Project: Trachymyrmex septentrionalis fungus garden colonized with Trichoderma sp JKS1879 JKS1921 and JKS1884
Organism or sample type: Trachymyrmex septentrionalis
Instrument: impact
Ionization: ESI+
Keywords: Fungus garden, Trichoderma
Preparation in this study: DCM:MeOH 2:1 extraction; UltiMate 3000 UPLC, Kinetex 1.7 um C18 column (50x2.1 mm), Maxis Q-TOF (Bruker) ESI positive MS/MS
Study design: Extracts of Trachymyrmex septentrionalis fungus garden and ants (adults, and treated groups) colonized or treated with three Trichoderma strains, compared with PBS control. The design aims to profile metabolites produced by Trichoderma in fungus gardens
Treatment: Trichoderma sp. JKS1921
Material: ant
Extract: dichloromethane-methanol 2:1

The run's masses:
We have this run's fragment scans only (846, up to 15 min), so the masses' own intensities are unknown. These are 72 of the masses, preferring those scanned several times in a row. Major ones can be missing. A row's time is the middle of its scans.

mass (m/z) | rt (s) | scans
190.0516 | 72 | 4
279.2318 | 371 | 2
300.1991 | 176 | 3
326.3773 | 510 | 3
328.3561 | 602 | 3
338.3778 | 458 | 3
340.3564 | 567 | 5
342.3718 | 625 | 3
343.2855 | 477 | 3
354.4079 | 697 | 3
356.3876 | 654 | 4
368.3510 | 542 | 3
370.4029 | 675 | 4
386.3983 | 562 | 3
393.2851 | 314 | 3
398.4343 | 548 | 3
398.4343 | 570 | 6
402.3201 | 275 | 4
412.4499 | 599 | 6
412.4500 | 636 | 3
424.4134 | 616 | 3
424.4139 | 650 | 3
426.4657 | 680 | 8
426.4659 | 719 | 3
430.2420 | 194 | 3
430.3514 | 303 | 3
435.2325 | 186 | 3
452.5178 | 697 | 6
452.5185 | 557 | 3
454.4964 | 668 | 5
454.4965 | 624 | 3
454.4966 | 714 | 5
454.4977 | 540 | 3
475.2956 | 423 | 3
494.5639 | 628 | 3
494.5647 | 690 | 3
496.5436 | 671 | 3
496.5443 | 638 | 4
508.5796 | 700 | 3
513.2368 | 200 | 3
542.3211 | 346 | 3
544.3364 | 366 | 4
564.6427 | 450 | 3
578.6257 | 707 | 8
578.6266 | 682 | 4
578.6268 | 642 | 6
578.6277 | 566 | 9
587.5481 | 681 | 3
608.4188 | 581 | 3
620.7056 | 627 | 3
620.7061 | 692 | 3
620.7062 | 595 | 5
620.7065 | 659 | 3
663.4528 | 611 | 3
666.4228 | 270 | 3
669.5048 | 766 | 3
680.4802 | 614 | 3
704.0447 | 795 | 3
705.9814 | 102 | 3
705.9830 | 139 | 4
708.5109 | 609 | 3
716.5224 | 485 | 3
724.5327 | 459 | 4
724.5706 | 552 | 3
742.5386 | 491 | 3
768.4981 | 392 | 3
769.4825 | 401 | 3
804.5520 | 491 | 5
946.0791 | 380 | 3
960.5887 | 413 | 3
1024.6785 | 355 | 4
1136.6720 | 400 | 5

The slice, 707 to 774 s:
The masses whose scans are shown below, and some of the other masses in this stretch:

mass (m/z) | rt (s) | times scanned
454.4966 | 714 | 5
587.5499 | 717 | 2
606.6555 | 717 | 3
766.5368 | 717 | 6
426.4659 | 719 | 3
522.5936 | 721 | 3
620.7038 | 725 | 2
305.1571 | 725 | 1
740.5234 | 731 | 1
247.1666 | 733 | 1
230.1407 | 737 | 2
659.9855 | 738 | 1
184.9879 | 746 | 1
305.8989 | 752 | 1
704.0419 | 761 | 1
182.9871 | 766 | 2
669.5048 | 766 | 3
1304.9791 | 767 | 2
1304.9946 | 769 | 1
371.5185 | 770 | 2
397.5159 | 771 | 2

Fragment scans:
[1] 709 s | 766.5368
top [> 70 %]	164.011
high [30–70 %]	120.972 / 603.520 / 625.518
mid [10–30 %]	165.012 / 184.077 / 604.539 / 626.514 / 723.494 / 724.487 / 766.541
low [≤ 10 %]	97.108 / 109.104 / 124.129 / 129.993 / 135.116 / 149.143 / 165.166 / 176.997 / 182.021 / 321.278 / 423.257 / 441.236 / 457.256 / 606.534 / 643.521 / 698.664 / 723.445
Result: Tentative composition C41H78NNaO8P+. Likely class: Glycerophospholipids.
Annotated peaks: 766.541: C41H78NNaO8P+ precursor; 723.494: C39H73NaO8P+ (loss of C2H5N); 625.518: C39H70NaO4+ (loss of C2H8NO4P); 321.278: C19H38NaO2+; 184.077: C12H10NO+; 182.021: C2H10NNaO5P+

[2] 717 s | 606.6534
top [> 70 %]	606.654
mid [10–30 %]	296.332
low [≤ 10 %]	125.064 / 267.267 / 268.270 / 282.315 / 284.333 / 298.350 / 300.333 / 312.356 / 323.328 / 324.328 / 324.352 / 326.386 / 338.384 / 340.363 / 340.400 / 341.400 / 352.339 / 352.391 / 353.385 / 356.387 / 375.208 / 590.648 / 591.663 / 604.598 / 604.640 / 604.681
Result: Tentative composition C41H84NO+.

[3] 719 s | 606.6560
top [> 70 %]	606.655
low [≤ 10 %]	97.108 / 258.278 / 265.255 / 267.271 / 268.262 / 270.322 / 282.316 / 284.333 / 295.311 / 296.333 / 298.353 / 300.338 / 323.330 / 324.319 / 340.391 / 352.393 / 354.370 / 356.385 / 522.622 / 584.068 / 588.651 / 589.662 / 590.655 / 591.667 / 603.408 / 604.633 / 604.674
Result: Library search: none. Formula candidates: C41H84NO+, score 0.54. Assuming C41H84NO+: assigned product ions: 588.651 C41H82N+, 352.393 C24H50N+, 323.330 C22H43O+, 296.333 C20H42N+, 284.333 C19H42N+, 282.316 C19H40N+, 267.271 C18H35O+, 265.255 C18H33O+. Neutral losses: H2O to 588.651.

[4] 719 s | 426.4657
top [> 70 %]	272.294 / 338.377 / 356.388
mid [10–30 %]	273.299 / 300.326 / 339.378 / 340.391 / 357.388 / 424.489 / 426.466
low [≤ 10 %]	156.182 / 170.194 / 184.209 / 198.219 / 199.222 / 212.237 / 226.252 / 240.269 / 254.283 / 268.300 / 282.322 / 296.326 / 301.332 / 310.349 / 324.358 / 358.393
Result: Tentative composition C28H60NO+. A better scan would help confirm this.
Annotated peaks: 426.466: C28H60NO+ precursor; 356.388: C23H50NO+ (loss of C5H10); 300.326: C19H42NO+ (loss of C9H18); 272.294: C17H38NO+ (loss of C11H22)

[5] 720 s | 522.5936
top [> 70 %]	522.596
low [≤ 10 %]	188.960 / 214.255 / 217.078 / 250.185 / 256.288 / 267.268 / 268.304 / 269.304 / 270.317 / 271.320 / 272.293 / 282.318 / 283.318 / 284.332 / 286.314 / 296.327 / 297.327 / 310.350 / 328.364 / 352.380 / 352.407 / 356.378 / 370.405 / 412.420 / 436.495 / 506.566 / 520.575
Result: Ion formula C36H76N+; adduct and structure open. A better scan would help confirm this.

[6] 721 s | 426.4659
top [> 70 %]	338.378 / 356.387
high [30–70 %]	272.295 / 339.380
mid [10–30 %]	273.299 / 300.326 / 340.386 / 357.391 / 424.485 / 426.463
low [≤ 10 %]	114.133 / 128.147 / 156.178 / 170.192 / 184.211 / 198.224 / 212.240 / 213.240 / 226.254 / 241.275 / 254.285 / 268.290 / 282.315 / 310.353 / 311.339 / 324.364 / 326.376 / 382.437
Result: Tentative composition C28H60NO+.

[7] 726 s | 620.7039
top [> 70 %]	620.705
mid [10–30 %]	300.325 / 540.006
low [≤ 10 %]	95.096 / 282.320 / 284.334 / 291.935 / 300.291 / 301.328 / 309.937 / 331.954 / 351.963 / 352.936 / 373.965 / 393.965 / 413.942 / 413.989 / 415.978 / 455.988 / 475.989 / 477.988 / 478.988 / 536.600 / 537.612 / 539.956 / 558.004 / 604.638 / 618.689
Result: Reads as inorganic or metal-containing ion. A better scan would help confirm this.

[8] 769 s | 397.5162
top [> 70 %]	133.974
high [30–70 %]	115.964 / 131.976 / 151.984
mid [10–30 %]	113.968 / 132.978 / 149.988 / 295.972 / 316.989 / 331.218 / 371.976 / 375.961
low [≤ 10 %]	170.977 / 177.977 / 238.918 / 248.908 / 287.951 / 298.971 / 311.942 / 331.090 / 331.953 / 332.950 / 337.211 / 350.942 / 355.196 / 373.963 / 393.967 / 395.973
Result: Reads as inorganic or metal-containing ion.

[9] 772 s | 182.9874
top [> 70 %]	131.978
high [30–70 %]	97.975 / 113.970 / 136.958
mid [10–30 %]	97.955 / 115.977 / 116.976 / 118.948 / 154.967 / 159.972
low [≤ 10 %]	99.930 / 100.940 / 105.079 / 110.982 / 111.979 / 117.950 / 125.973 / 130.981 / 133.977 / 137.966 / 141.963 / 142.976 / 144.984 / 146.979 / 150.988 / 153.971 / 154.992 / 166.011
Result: Reads as inorganic or metal-containing ion.

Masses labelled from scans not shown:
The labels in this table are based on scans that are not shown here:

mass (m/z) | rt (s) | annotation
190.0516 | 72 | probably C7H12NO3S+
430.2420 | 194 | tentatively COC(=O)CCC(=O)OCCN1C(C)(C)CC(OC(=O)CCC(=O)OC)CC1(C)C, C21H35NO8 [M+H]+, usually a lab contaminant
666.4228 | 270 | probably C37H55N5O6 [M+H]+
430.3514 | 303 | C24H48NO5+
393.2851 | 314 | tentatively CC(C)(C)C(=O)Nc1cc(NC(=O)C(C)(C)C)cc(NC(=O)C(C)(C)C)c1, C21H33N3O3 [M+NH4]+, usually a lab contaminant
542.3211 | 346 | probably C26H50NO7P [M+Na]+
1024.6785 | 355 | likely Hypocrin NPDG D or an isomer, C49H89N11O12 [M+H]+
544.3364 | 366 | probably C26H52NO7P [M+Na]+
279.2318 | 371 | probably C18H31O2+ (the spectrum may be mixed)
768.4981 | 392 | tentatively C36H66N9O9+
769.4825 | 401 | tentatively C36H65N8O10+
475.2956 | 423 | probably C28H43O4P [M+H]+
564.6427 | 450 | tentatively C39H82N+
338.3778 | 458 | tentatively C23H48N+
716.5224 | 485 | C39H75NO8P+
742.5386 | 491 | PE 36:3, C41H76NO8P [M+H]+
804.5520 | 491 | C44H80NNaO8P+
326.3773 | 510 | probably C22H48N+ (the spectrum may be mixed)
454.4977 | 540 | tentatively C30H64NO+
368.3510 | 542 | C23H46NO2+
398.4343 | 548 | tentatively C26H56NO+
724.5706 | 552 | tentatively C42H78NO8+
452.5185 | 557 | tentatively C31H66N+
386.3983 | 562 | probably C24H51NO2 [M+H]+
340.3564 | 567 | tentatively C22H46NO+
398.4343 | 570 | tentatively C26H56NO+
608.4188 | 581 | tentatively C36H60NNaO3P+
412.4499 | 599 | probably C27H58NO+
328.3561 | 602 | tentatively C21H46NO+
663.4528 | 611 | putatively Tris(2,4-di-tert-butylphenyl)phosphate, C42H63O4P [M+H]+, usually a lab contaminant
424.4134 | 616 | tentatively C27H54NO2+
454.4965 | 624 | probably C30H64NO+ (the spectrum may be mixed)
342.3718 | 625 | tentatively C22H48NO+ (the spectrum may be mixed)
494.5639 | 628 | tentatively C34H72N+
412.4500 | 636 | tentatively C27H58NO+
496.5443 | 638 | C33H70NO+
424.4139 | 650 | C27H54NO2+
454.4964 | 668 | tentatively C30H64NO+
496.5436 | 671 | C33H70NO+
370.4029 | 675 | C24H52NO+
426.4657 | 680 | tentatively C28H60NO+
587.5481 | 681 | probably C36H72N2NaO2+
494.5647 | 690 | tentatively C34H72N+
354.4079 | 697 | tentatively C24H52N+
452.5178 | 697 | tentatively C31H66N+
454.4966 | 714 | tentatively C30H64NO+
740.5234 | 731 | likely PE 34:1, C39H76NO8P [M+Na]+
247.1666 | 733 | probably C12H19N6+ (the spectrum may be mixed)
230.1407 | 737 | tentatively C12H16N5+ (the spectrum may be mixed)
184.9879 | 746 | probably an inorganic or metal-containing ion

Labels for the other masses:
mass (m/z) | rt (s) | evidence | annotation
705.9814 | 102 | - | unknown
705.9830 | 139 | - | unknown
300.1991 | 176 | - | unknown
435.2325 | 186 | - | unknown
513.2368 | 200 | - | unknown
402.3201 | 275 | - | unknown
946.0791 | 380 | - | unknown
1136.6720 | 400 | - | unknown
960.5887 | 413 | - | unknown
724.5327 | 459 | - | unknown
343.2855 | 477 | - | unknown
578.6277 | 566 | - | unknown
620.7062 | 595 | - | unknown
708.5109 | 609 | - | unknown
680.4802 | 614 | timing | probably [M+NH4]+ of the molecule that gives 663.4528 (putatively Tris(2,4-di-tert-butylphenyl)phosphate), usually a lab contaminant
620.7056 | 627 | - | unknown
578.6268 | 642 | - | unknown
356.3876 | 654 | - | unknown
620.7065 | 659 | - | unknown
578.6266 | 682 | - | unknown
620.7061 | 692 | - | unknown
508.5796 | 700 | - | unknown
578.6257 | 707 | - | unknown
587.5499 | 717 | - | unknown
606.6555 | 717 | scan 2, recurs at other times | tentatively C41H84NO+ (perhaps background, or a peak's tail)
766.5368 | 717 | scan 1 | tentatively C41H78NNaO8P+
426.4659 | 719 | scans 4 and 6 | tentatively C28H60NO+
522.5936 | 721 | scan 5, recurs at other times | probably C36H76N+ (perhaps background, or a peak's tail)
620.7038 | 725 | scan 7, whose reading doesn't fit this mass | unknown
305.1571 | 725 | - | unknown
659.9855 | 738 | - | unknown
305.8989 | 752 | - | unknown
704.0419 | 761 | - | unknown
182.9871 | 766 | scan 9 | probably an inorganic or metal-containing ion
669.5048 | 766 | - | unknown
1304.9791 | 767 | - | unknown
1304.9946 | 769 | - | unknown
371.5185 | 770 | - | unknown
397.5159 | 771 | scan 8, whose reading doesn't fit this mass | unknown
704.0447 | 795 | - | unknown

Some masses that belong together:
- At 611 s, 2 masses probably come from one molecule, putatively Tris(2,4-di-tert-butylphenyl)phosphate (C42H63O4P), usually a lab contaminant: 663.4528 [M+H]+ and 680.4802 [M+NH4]+.